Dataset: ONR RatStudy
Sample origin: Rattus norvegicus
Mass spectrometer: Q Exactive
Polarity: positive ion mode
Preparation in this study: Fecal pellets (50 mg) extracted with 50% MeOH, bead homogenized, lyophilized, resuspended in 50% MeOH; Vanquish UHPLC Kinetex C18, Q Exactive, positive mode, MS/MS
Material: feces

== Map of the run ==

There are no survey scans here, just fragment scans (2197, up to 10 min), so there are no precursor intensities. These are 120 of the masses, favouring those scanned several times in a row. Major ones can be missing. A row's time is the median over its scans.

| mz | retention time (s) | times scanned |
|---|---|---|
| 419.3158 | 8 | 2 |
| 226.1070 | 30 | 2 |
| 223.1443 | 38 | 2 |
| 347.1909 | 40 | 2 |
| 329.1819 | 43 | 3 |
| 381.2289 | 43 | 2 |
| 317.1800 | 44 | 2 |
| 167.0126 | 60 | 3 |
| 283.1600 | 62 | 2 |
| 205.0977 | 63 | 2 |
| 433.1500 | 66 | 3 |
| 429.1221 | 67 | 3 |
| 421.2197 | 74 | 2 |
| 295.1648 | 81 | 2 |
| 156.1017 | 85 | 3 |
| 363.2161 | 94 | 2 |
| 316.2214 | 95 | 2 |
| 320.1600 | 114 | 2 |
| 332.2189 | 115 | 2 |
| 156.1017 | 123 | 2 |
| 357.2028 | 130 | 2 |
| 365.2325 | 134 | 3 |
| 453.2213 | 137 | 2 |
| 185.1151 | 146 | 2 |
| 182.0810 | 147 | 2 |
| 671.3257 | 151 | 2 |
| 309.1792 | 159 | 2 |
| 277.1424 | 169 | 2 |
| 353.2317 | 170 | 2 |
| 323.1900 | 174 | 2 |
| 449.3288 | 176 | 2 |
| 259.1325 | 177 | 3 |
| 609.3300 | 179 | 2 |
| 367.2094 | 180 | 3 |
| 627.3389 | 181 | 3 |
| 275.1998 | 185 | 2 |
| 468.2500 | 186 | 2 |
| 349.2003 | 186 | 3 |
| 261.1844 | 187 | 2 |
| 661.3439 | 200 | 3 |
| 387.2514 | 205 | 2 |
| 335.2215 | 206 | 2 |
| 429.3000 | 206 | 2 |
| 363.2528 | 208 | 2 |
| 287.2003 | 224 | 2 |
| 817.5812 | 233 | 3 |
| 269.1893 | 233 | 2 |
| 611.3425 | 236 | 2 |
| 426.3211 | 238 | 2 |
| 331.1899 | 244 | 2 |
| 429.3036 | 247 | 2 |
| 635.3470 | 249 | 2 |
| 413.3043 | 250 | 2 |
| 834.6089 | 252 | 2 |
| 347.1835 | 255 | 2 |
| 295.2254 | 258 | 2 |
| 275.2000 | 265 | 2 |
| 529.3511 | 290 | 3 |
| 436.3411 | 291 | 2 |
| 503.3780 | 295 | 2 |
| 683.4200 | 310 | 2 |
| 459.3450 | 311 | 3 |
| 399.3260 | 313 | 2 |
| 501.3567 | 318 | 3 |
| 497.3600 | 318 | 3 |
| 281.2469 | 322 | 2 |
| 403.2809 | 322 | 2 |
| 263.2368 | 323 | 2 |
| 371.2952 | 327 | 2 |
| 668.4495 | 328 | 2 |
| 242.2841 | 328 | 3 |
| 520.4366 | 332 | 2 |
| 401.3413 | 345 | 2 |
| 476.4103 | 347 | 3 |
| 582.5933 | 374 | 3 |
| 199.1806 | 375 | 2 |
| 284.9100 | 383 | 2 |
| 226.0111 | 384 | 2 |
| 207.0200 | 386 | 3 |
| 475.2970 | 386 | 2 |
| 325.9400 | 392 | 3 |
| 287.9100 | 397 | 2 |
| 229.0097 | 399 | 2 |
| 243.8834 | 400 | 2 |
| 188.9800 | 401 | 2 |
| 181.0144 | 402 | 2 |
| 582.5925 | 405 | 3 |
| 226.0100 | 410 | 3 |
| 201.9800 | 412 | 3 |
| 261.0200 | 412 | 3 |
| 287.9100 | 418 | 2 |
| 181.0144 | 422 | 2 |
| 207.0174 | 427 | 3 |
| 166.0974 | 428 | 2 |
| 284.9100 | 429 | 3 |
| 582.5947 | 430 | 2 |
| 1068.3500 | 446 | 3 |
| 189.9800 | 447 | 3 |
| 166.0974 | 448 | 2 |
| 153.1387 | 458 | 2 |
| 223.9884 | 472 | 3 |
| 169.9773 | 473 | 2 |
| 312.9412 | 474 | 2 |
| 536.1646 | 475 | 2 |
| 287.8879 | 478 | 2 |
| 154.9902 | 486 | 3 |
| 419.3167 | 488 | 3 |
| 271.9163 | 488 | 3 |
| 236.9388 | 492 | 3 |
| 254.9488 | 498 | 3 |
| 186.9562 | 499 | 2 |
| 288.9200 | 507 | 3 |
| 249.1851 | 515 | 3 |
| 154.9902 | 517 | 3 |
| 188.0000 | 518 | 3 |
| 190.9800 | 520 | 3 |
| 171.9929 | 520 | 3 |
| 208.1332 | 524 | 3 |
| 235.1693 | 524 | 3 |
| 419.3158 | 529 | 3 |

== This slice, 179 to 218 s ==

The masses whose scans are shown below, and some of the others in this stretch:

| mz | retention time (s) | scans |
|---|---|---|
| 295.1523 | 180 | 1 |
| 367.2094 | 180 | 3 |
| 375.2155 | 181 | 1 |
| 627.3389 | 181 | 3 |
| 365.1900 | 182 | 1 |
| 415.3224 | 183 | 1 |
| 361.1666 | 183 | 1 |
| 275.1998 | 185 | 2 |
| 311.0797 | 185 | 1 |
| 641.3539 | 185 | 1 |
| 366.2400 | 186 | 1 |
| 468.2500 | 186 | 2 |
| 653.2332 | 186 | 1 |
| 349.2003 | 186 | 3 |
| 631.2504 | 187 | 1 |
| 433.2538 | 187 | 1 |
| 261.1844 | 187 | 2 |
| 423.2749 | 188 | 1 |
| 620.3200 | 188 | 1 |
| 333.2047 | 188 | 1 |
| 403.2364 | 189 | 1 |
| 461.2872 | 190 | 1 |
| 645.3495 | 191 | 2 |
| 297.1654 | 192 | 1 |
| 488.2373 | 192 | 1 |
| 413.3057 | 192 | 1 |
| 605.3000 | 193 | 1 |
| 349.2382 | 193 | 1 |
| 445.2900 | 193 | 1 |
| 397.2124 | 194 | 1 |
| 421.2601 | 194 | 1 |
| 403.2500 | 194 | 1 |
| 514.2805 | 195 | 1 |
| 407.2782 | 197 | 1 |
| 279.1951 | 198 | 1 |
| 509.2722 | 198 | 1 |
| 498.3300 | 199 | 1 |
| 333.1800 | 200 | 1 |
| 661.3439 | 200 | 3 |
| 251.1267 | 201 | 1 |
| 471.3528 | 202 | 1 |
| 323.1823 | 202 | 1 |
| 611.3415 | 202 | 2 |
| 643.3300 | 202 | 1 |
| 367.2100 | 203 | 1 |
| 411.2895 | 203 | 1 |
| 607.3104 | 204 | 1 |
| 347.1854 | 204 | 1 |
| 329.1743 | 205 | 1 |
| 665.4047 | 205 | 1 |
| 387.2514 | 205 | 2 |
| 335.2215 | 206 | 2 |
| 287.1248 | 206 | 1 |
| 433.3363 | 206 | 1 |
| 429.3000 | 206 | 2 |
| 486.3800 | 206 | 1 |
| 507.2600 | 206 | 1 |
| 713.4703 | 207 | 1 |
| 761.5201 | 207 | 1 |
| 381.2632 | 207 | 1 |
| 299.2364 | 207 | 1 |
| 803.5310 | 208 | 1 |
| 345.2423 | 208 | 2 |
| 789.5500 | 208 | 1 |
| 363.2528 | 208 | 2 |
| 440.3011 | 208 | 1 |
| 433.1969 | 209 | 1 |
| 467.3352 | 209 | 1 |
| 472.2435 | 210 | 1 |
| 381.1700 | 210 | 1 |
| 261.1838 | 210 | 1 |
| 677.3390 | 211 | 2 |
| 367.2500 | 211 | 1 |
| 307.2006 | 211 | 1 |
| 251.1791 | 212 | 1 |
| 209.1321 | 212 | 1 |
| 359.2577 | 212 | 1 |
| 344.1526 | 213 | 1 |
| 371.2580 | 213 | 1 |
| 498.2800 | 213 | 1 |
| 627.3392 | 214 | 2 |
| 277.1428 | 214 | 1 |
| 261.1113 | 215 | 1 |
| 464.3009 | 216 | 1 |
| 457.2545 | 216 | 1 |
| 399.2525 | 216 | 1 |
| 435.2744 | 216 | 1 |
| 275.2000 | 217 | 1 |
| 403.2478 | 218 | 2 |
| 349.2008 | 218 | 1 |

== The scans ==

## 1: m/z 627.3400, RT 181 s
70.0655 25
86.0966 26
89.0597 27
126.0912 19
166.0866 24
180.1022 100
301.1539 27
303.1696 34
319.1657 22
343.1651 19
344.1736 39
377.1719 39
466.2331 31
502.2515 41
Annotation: Ion C33H47N4O8+, likely [M+H]+ of C33H46N4O8; structure open. A better scan would help confirm this.
Fragment ions: 70.0655: C4H8N+ | 86.0966: C5H12N+ | 126.0912: C7H12NO+ | 166.0866: C9H12NO2+ | 180.1022: C10H14NO2+ | 301.1539: C17H21N2O3+ | 303.1696: C17H23N2O3+ | 319.1657: C17H23N2O4+ | 343.1651: C19H23N2O4+ | 377.1719: C19H25N2O6+ | 466.2331: C26H32N3O5+ (loss of C7H15NO3)

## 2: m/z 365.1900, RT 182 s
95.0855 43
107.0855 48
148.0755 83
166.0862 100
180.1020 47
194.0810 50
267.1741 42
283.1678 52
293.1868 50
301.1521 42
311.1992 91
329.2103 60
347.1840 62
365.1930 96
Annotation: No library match. No formula scored well. Fragments with one fitting formula: 107.0855 C8H11+, 95.0855 C7H11+.

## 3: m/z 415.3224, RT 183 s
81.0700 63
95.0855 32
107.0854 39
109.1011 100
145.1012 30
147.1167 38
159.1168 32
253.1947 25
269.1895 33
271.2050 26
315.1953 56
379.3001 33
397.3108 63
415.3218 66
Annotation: Ion formula probably C27H43O3+. A better scan would help confirm this.
Fragment ions: 81.0700: C6H9+ | 95.0855: C7H11+ | 107.0854: C8H11+ | 109.1011: C8H13+ | 145.1012: C11H13+ | 147.1167: C11H15+ | 159.1168: C12H15+ | 253.1947: C19H25+ (loss of C8H18O3) | 269.1895: C19H25O+ (loss of C8H18O2) | 271.2050: C19H27O+ (loss of C8H16O2) | 315.1953: C20H27O3+ (loss of C7H16) | 379.3001: C27H39O+ (loss of 2 H2O) | 397.3108: C27H41O2+ (loss of H2O) | 415.3218: C27H43O3+ precursor

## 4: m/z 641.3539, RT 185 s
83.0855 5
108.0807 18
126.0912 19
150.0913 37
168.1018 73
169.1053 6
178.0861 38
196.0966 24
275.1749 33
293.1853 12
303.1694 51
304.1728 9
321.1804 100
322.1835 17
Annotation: Ion formula C34H49N4O8+; adduct and structure open. Another ion of the same compound would help confirm this.
Fragment ions: 83.0855: C6H11+ | 108.0807: C7H10N+ | 126.0912: C7H12NO+ | 150.0913: C9H12NO+ | 168.1018: C9H14NO2+ | 178.0861: C10H12NO2+ | 196.0966: C10H14NO3+ | 275.1749: C16H23N2O2+ | 293.1853: C16H25N2O3+ | 303.1694: C17H23N2O3+ | 321.1804: C17H25N2O4+

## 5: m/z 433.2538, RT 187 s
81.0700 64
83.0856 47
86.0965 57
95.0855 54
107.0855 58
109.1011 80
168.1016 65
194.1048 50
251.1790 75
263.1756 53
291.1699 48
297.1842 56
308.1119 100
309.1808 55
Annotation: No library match. No formula scored well. Fragments with one fitting formula: 109.1011 C8H13+, 107.0855 C8H11+, 95.0855 C7H11+, 86.0965 C5H12N+, 83.0856 C6H11+, 81.0700 C6H9+. Possible markers: 86.0965 (leucine or isoleucine immonium).

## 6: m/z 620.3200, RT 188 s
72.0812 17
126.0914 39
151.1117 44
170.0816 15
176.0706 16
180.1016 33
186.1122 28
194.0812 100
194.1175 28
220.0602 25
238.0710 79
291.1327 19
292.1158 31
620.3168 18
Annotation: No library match. Ranked ion formulas (unconfirmed): C29H51NO11P+ 0.23; C36H46NO8+ 0.13. Fragments with one fitting formula: 170.0816 C8H12NO3+, 72.0812 C4H10N+.

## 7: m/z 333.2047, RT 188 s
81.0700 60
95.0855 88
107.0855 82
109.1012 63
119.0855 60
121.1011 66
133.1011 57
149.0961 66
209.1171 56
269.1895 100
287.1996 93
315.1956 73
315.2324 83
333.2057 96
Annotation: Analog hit: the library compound | C=C1CCC2C(C)(C(=O)O)CCCC2(C)C1CCC(=CCO)CO | [M+H-H2O]+ | delta +13.9793 | +O -H2. Ion formula C20H29O4+. The link is tentative.
Fragment ions: 81.0700: C6H9+ | 95.0855: C7H11+ | 107.0855: C8H11+ | 109.1012: C8H13+ | 119.0855: C9H11+ | 149.0961: C10H13O+ (loss of C10H16O3) | 269.1895: C19H25O+ (loss of CH2O2 + H2O) | 287.1996: C19H27O2+ (loss of CH2O2) | 315.1956: C20H27O3+ (loss of H2O) | 333.2057: C20H29O4+ precursor

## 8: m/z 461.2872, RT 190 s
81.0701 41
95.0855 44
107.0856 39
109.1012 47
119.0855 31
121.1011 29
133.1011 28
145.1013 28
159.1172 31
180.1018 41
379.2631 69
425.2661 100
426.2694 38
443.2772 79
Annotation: Ion formula C27H41O6+; adduct and structure open.
Structure candidates for C27H40O6 [M+H]+, most likely first: Lucidenic acid N, CC(CCC(=O)O)C1CC(=O)C2(C)C3=C(C(=O)CC12C)C1(C)CCC(O)C(C)(C)C1CC3O, p=0.13 | not listed, p=0.87
Fragment ions: 81.0701: C6H9+ | 95.0855: C7H11+ | 107.0856: C8H11+ | 109.1012: C8H13+ | 119.0855: C9H11+ | 145.1013: C11H13+ | 159.1172: C12H15+ | 379.2631: C26H35O2+ | 425.2661: C27H37O4+ (loss of 2 H2O) | 443.2772: C27H39O5+ (loss of H2O)

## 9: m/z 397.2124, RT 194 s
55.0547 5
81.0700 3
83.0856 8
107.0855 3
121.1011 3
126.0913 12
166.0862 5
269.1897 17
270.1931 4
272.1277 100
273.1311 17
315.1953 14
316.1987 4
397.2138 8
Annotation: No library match. Ranked ion formulas (unconfirmed): C23H29N2O4+ 0.42. Fragments with one fitting formula: 83.0856 C6H11+.

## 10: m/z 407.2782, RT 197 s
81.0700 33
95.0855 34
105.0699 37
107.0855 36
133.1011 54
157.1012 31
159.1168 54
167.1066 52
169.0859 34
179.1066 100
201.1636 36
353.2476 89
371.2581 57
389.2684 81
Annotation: Ion C24H39O5+, likely [M+H]+ of C24H38O5; structure open.
Fragment ions: 81.0700: C6H9+ | 95.0855: C7H11+ | 105.0699: C8H9+ | 107.0855: C8H11+ | 157.1012: C12H13+ | 159.1168: C12H15+ | 167.1066: C10H15O2+ | 169.0859: C9H13O3+ | 179.1066: C11H15O2+ | 201.1636: C15H21+ | 353.2476: C24H33O2+ (loss of 3 H2O) | 371.2581: C24H35O3+ (loss of 2 H2O) | 389.2684: C24H37O4+ (loss of H2O)

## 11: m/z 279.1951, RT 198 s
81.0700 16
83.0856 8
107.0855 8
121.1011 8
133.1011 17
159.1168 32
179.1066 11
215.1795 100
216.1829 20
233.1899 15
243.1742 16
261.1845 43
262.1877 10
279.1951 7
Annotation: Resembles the [M+H-H2O]+ spectrum of 12,15-dihydroxy-7-methyl-8-oxabicyclo[11.3.0]hexadeca-2,10-dien-9-one (CC1CCCC=CC2CC(O)CC2C(O)C=CC(=O)O1, m/z 263.1642); the precursor differs by +CH4. Ion formula C17H27O3+. The formula is firmer than the structure.
Fragment ions: 81.0700: C6H9+ (loss of C11H18O3) | 83.0856: C6H11+ (loss of C11H16O3) | 107.0855: C8H11+ (loss of C9H16O3) | 159.1168: C12H15+ (loss of C5H12O3) | 179.1066: C11H15O2+ (loss of C6H12O) | 215.1795: C16H23+ (loss of CH2O2 + H2O) | 233.1899: C16H25O+ (loss of CH2O2) | 243.1742: C17H23O+ (loss of 2 H2O) | 261.1845: C17H25O2+ (loss of H2O) | 279.1951: C17H27O3+ precursor

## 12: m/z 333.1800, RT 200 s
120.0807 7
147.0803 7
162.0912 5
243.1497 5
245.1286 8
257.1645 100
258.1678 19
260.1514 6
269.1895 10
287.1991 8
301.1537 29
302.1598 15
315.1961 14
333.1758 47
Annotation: Ion C18H25N2O4+, likely [M+H]+ of C18H24N2O4; structure open.
Fragment ions: 120.0807: C8H10N+ | 147.0803: C10H11O+ (loss of C8H14N2O3) | 162.0912: C10H12NO+ (loss of C8H13NO3) | 243.1497: C15H19N2O+ (loss of C3H6O3) | 245.1286: C14H17N2O2+ (loss of C4H8O2) | 257.1645: C16H21N2O+ (loss of C2H4O3) | 301.1537: C17H21N2O3+ (loss of CH4O)

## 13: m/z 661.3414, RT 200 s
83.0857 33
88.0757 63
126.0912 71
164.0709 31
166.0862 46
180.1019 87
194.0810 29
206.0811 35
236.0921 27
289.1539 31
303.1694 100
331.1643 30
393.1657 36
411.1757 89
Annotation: Ion formula probably C33H49N4O10+.
Fragment ions: 83.0857: C6H11+ | 88.0757: C4H10NO+ | 126.0912: C7H12NO+ | 164.0709: C9H10NO2+ | 166.0862: C9H12NO2+ | 180.1019: C10H14NO2+ | 194.0810: C10H12NO3+ | 206.0811: C11H12NO3+ | 236.0921: C12H14NO4+ | 289.1539: C16H21N2O3+ | 303.1694: C17H23N2O3+ | 331.1643: C18H23N2O4+ | 393.1657: C19H25N2O7+ | 411.1757: C19H27N2O8+

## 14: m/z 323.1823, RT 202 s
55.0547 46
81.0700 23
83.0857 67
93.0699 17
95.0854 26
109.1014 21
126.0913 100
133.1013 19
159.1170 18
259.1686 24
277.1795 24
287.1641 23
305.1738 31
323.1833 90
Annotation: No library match. Ranked ion formulas (unconfirmed): C13H27N2O7+ 0.09. Fragments with one fitting formula: 159.1170 C12H15+, 109.1014 C8H13+, 95.0854 C7H11+, 93.0699 C7H9+, 83.0857 C6H11+, 81.0700 C6H9+, 55.0547 C4H7+.

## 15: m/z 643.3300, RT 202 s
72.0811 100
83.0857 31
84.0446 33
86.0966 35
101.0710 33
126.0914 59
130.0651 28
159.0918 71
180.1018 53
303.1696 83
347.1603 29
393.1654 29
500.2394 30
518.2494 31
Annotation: Ion formula probably C33H47N4O9+. A better scan would help confirm this.
Fragment ions: 72.0811: C4H10N+ | 83.0857: C6H11+ | 84.0446: C4H6NO+ | 86.0966: C5H12N+ | 101.0710: C4H9N2O+ | 126.0914: C7H12NO+ | 130.0651: C9H8N+ | 159.0918: C10H11N2+ | 180.1018: C10H14NO2+ | 303.1696: C17H23N2O3+ | 347.1603: C18H23N2O5+ | 393.1654: C19H25N2O7+ | 500.2394: C26H34N3O7+ (loss of C7H13NO2) | 518.2494: C26H36N3O8+ (loss of C7H11NO)

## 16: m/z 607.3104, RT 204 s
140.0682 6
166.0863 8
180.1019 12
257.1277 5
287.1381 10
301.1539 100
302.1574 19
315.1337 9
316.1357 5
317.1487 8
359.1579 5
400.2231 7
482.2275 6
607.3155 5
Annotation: Ion C33H43N4O7+, likely [M+H]+ of C33H42N4O7; structure open. Likely class: Tetrapyrroles and derivatives.
Fragment ions: 166.0863: C9H12NO2+ | 180.1019: C10H14NO2+ | 257.1277: C15H17N2O2+ | 287.1381: C16H19N2O3+ | 301.1539: C17H21N2O3+ | 315.1337: C17H19N2O4+ | 317.1487: C17H21N2O4+ | 400.2231: C22H30N3O4+ | 482.2275: C26H32N3O6+ (loss of C7H11NO) | 607.3155: C33H43N4O7+ precursor

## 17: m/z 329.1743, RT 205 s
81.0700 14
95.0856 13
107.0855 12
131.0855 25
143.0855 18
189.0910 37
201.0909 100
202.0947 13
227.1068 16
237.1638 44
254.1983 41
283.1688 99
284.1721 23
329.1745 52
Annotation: Ion formula C20H25O4+; adduct and structure open.
Fragment ions: 81.0700: C6H9+ | 95.0856: C7H11+ | 107.0855: C8H11+ | 131.0855: C10H11+ (loss of C10H14O4) | 143.0855: C11H11+ (loss of C9H14O4) | 189.0910: C12H13O2+ (loss of C8H12O2) | 201.0909: C13H13O2+ (loss of C7H12O2) | 227.1068: C15H15O2+ (loss of C5H10O2) | 237.1638: C18H21+ (loss of C2H4O4) | 283.1688: C19H23O2+ (loss of CH2O2) | 329.1745: C20H25O4+ precursor

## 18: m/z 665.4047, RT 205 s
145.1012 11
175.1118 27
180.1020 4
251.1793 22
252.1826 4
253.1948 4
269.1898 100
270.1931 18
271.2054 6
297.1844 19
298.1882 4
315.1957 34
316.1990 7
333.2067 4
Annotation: Ion formula C40H57O8+; adduct and structure open.
Fragment ions: 145.1012: C11H13+ | 175.1118: C12H15O+ | 251.1793: C19H23+ | 253.1948: C19H25+ | 269.1898: C19H25O+ | 271.2054: C19H27O+ | 297.1844: C20H25O2+ | 315.1957: C20H27O3+ | 333.2067: C20H29O4+

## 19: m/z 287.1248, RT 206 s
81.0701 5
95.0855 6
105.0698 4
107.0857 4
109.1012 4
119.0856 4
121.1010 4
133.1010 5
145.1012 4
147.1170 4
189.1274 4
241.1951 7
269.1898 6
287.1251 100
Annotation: Ion C15H20NaO4+, likely [M+Na]+ of C15H20O4; structure open.
Fragment ions: 81.0701: C6H9+ | 95.0855: C7H11+ (loss of C8H9NaO4) | 105.0698: C8H9+ (loss of C7H11NaO4) | 107.0857: C8H11+ (loss of C7H9NaO4) | 109.1012: C8H13+ (loss of C7H7NaO4) | 119.0856: C9H11+ (loss of C6H9NaO4) | 145.1012: C11H13+ (loss of C4H7NaO4) | 147.1170: C11H15+ (loss of C4H5NaO4) | 189.1274: C13H17O+ (loss of C2H3NaO3) | 287.1251: C15H20NaO4+ precursor

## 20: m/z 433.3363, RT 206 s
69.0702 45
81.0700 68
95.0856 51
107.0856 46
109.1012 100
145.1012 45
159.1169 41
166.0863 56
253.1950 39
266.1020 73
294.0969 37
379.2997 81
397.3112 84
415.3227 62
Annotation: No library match. No formula scored well. Fragments with one fitting formula: 159.1169 C12H15+, 145.1012 C11H13+, 109.1012 C8H13+, 107.0856 C8H11+, 95.0856 C7H11+, 81.0700 C6H9+, 69.0702 C5H9+.

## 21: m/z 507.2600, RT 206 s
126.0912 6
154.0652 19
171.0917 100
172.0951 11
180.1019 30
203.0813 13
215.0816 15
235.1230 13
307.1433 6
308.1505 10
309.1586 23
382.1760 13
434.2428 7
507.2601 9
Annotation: Ion formula probably C28H35N4O5+.
Fragment ions: 126.0912: C7H12NO+ | 154.0652: C11H8N+ | 171.0917: C11H11N2+ | 180.1019: C10H14NO2+ | 203.0813: C11H11N2O2+ | 215.0816: C12H11N2O2+ | 235.1230: C16H15N2+ | 307.1433: C19H19N2O2+ | 308.1505: C16H22NO5+ (loss of C12H13N3) | 309.1586: C19H21N2O2+ (loss of C9H14N2O3) | 382.1760: C21H24N3O4+ (loss of C7H11NO) | 434.2428: C26H32N3O3+ (loss of C2H3NO2) | 507.2601: C28H35N4O5+ precursor

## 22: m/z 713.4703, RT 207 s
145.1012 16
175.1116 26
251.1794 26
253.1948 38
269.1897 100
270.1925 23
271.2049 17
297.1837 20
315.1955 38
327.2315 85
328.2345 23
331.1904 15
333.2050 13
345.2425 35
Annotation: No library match. No formula scored well. Fragments with one fitting formula: 145.1012 C11H13+.

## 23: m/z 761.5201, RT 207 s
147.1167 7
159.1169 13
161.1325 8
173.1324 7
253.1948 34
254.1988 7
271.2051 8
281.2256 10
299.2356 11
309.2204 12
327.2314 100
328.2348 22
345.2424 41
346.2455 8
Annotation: Ion formula probably C44H73O10+.
Fragment ions: 147.1167: C11H15+ | 159.1169: C12H15+ | 161.1325: C12H17+ | 173.1324: C13H17+ | 253.1948: C19H25+ | 271.2051: C19H27O+ | 281.2256: C21H29+ | 299.2356: C21H31O+ | 309.2204: C22H29O+ | 327.2314: C22H31O2+ | 345.2424: C22H33O3+

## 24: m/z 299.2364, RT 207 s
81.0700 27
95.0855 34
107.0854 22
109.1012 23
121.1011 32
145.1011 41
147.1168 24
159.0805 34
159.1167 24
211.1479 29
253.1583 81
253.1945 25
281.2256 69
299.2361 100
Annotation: Ion formula C21H31O+; adduct and structure open.
Structure candidates for C21H32O2 [M+H-H2O]+, most likely first: 5beta-pregnan-3,20-dione, CC(=O)C1CCC2C3CCC4CC(=O)CCC4(C)C3CCC12C, p=0.29 | C=C1CCC2C3CCC4CC(C)(O)CCC4(C=O)C3CCC12C, p=0.04 | not listed, p=0.67
Fragment ions: 81.0700: C6H9+ | 95.0855: C7H11+ | 107.0854: C8H11+ (loss of C13H20O) | 109.1012: C8H13+ (loss of C13H18O) | 145.1011: C11H13+ (loss of C10H18O) | 147.1168: C11H15+ (loss of C10H16O) | 159.0805: C11H11O+ (loss of C10H20) | 159.1167: C12H15+ (loss of C9H16O) | 211.1479: C16H19+ (loss of C5H12O) | 253.1945: C19H25+ (loss of C2H6O) | 281.2256: C21H29+ (loss of H2O) | 299.2361: C21H31O+ precursor

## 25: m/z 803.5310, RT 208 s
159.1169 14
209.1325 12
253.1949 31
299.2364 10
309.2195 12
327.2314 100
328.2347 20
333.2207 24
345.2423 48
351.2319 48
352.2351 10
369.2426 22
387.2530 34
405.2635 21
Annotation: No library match. No formula scored well. Fragments with one fitting formula: 159.1169 C12H15+.

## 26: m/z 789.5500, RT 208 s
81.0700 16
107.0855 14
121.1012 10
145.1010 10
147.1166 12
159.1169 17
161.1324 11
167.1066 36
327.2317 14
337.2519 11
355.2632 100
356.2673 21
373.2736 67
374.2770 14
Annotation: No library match. No formula scored well. Fragments with one fitting formula: 161.1324 C12H17+, 159.1169 C12H15+, 147.1166 C11H15+, 145.1010 C11H13+, 107.0855 C8H11+, 81.0700 C6H9+.

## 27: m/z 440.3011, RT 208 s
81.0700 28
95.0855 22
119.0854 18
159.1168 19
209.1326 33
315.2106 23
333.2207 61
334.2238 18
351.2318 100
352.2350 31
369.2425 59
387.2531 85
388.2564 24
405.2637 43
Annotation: Ion C24H42NO6+, likely [M+NH4]+ of C24H38O6; structure open.
Structure candidates for C24H38O6 [M+NH4]+, most likely first: CC(CCC(=O)O)C1CCC2C3C(=O)C(O)C4CC(O)CCC4(C)C3CC(O)C12C, p=0.15 | CC(CCC(=O)O)C1CCC2C3C(O)CC4CC(O)CCC4(C)C3C(=O)C(O)C12C, p=0.11 | CC(CCC(=O)O)C1CCC2C3C(O)CC4CC(=O)C(O)CC4(C)C3CC(O)C12C, p=0.05 | not listed, p=0.69
Fragment ions: 81.0700: C6H9+ | 95.0855: C7H11+ | 119.0854: C9H11+ | 159.1168: C12H15+ | 209.1326: C16H17+ | 351.2318: C24H31O2+ | 369.2425: C24H33O3+ | 387.2531: C24H35O4+ (loss of 2 H2O + NH3) | 405.2637: C24H37O5+ (loss of H2O + NH3)

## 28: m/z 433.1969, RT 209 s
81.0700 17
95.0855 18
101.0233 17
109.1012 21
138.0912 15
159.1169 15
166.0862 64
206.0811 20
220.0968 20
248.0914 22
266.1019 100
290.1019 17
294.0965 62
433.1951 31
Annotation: Ion formula C22H29N2O7+; adduct and structure open.
Fragment ions: 81.0700: C6H9+ | 95.0855: C7H11+ | 101.0233: C4H5O3+ | 109.1012: C8H13+ | 138.0912: C8H12NO+ | 159.1169: C12H15+ | 166.0862: C9H12NO2+ | 206.0811: C11H12NO3+ | 220.0968: C12H14NO3+ | 248.0914: C13H14NO4+ (loss of C9H15NO3) | 266.1019: C13H16NO5+ (loss of C9H13NO2) | 290.1019: C15H16NO5+ (loss of C7H13NO2) | 294.0965: C14H16NO6+ (loss of C8H13NO) | 433.1951: C22H29N2O7+ precursor

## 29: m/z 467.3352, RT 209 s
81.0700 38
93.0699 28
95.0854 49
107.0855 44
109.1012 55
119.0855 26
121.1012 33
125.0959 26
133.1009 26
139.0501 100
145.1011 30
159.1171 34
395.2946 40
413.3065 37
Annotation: Ion formula probably C27H47O6+.
Fragment ions: 81.0700: C6H9+ | 93.0699: C7H9+ | 95.0854: C7H11+ | 107.0855: C8H11+ | 109.1012: C8H13+ | 119.0855: C9H11+ | 125.0959: C8H13O+ | 145.1011: C11H13+ | 159.1171: C12H15+ | 395.2946: C27H39O2+ | 413.3065: C27H41O3+ (loss of 3 H2O)

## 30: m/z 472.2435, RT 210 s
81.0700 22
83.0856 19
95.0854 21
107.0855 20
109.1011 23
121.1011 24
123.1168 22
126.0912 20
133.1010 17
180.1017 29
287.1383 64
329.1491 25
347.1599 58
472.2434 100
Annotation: Ion formula probably C25H34N3O6+.
Fragment ions: 81.0700: C6H9+ | 83.0856: C6H11+ | 95.0854: C7H11+ | 107.0855: C8H11+ | 109.1011: C8H13+ | 123.1168: C9H15+ | 126.0912: C7H12NO+ | 180.1017: C10H14NO2+ | 287.1383: C16H19N2O3+ (loss of C9H15NO3) | 329.1491: C18H21N2O4+ (loss of C7H13NO2) | 347.1599: C18H23N2O5+ (loss of C7H11NO) | 472.2434: C25H34N3O6+ precursor

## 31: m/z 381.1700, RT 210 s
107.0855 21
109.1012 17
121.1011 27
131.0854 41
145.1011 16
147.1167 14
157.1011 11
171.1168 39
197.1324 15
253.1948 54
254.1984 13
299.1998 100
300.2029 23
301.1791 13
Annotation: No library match. No formula scored well. Fragments with one fitting formula: 171.1168 C13H15+, 157.1011 C12H13+, 147.1167 C11H15+, 145.1011 C11H13+, 131.0854 C10H11+, 109.1012 C8H13+, 107.0855 C8H11+.

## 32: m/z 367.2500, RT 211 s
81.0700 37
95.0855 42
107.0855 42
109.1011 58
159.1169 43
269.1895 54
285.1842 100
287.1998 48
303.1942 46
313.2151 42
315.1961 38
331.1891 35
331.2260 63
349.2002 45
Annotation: Ion C21H35O5+, likely [M+H]+ of C21H34O5; structure open. A better scan would help confirm this.
Structure candidates for C21H34O5 [M+H]+, most likely first: Cortolone, CC12CCC(O)CC1CCC1C2C(=O)CC2(C)C1CCC2(O)C(O)CO, p=0.31 | not listed, p=0.69
Fragment ions: 81.0700: C6H9+ | 95.0855: C7H11+ | 107.0855: C8H11+ | 109.1011: C8H13+ | 159.1169: C12H15+ | 269.1895: C19H25O+ | 285.1842: C19H25O2+ | 287.1998: C19H27O2+ | 303.1942: C19H27O3+ | 313.2151: C21H29O2+ (loss of 3 H2O) | 315.1961: C20H27O3+ | 331.2260: C21H31O3+ (loss of 2 H2O)

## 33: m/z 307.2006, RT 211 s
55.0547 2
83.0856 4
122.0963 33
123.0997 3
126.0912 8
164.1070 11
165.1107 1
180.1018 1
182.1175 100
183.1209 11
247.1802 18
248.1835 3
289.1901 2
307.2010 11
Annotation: Ion formula probably C17H27N2O3+.
Fragment ions: 83.0856: C6H11+ | 122.0963: C8H12N+ (loss of C9H15NO3) | 126.0912: C7H12NO+ (loss of C10H15NO2) | 164.1070: C10H14NO+ (loss of C7H13NO2) | 182.1175: C10H16NO2+ (loss of C7H11NO) | 247.1802: C15H23N2O+ (loss of C2H4O2) | 307.2010: C17H27N2O3+ precursor

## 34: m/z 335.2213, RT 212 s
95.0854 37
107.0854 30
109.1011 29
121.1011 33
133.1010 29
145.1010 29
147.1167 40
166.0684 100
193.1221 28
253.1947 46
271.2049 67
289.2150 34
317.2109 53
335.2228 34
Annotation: Ion formula C20H31O4+; adduct and structure open.
Structure candidates for C20H30O4 [M+H]+, most likely first: CC1(C(=O)O)CCCC2(C)C3=CCC4CC3(CCC12)CC4(O)CO, p=0.06 | CC1(C(=O)O)CCCC2(C)C3CCC4CC3(CCC12)CC4C(=O)O, p=0.04 | not listed, p=0.90
Fragment ions: 95.0854: C7H11+ | 107.0854: C8H11+ | 109.1011: C8H13+ | 145.1010: C11H13+ (loss of C9H18O4) | 147.1167: C11H15+ (loss of C9H16O4) | 193.1221: C12H17O2+ (loss of C8H14O2) | 253.1947: C19H25+ | 271.2049: C19H27O+ (loss of CH2O2 + H2O) | 289.2150: C19H29O2+ (loss of CH2O2) | 317.2109: C20H29O3+ (loss of H2O) | 335.2228: C20H31O4+ precursor

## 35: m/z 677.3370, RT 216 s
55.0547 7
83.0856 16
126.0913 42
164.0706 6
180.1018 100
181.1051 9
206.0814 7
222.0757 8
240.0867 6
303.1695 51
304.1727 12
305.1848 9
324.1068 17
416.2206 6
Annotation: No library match. No formula scored well. Fragments with one fitting formula: 83.0856 C6H11+, 55.0547 C4H7+.

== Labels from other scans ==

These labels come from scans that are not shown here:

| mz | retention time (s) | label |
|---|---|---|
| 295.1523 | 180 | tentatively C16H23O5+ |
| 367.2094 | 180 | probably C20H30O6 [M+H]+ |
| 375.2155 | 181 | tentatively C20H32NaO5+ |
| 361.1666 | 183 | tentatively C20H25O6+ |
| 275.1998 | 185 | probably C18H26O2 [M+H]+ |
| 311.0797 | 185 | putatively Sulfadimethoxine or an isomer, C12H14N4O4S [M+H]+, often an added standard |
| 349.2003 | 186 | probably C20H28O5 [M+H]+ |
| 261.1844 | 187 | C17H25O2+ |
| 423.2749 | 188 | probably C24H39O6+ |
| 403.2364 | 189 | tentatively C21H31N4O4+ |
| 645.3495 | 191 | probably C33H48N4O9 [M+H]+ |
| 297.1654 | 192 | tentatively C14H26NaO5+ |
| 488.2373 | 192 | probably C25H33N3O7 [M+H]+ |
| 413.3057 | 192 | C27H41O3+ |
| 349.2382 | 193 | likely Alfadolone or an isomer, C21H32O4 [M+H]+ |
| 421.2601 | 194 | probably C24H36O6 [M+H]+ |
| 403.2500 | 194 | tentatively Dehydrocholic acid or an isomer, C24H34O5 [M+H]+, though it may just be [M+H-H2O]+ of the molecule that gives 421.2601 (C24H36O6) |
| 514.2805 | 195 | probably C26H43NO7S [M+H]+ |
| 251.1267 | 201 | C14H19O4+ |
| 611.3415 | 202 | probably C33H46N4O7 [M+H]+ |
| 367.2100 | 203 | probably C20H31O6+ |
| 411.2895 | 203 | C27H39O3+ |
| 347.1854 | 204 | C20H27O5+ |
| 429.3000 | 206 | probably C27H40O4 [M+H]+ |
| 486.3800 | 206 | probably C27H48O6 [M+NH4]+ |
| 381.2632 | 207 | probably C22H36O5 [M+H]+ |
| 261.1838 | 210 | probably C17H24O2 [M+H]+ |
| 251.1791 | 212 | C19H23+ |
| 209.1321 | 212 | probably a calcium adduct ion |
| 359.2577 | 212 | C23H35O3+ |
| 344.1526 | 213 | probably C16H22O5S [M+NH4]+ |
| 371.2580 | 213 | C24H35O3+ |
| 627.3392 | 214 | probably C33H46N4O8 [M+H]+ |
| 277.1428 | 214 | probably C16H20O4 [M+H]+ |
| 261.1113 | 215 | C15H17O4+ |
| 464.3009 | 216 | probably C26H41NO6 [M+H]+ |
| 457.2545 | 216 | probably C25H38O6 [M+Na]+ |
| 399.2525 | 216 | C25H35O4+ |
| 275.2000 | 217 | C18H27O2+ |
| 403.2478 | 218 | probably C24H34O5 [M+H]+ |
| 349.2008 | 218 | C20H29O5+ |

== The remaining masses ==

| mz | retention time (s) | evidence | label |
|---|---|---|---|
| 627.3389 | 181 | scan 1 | probably C33H46N4O8 [M+H]+ |
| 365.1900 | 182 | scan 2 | unlabelled |
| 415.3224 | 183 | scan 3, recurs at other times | tentatively C27H43O3+ (perhaps background, or a peak's tail) |
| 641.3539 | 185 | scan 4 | probably C34H49N4O8+ |
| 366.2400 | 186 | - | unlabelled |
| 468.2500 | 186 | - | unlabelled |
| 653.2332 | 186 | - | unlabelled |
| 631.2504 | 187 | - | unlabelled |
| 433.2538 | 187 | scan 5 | unlabelled |
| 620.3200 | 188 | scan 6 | unlabelled |
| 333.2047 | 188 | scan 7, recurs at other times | C20H29O4+ (perhaps background, or a peak's tail) |
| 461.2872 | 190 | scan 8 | C27H41O6+ |
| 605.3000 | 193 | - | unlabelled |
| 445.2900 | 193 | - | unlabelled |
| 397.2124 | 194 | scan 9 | unlabelled |
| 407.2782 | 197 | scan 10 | probably C24H38O5 [M+H]+ |
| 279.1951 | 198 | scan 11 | C17H27O3+ |
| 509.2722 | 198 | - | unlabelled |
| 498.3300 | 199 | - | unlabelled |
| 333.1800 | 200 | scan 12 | probably C18H24N2O4 [M+H]+ |
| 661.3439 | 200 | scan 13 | tentatively C33H49N4O10+ |
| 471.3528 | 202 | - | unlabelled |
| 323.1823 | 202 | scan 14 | unlabelled |
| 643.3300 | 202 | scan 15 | tentatively C33H47N4O9+ |
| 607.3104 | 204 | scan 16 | probably C33H42N4O7 [M+H]+ |
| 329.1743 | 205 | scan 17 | C20H25O4+ |
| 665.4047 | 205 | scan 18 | C40H57O8+ |
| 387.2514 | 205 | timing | probably [M+H-2H2O]+ of the molecule that gives 440.3011 (C24H38O6) |
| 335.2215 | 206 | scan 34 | C20H31O4+ |
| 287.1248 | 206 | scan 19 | probably C15H20O4 [M+Na]+ |
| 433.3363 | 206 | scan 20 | unlabelled |
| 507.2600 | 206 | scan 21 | tentatively C28H35N4O5+ |
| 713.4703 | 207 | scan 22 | unlabelled |
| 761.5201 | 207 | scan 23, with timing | probably [2M+H]+ of the molecule that gives 381.2632 (C22H36O5) |
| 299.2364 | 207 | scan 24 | C21H31O+ |
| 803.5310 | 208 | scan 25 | unlabelled |
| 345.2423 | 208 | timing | probably [M+H-2H2O]+ of the molecule that gives 381.2632 (C22H36O5) |
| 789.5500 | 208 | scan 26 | unlabelled |
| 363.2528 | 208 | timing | probably [M+H-H2O]+ of the molecule that gives 381.2632 (C22H36O5) |
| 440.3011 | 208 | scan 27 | probably C24H38O6 [M+NH4]+ |
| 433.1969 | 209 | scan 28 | C22H29N2O7+ |
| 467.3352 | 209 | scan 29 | tentatively C27H47O6+ |
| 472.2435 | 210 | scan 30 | tentatively C25H34N3O6+ |
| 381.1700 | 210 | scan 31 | unlabelled |
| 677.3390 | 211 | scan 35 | unlabelled |
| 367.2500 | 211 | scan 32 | probably C21H34O5 [M+H]+ |
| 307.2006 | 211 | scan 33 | tentatively C17H27N2O3+ |
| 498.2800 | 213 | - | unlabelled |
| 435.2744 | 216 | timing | probably [M+H]+ of the molecule that gives 457.2545 (C25H38O6) |

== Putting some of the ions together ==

- At 207 s, 4 masses probably come from one molecule, C22H36O5: 381.2632 [M+H]+, 363.2528 [M+H-H2O]+, 345.2423 [M+H-2H2O]+ and 761.5201 [2M+H]+.
- At 208 s, 2 masses probably come from one molecule, C24H38O6: 440.3011 [M+NH4]+ and 387.2514 [M+H-2H2O]+.
- At 216 s, 2 masses probably come from one molecule, C25H38O6: 457.2545 [M+Na]+ and 435.2744 [M+H]+.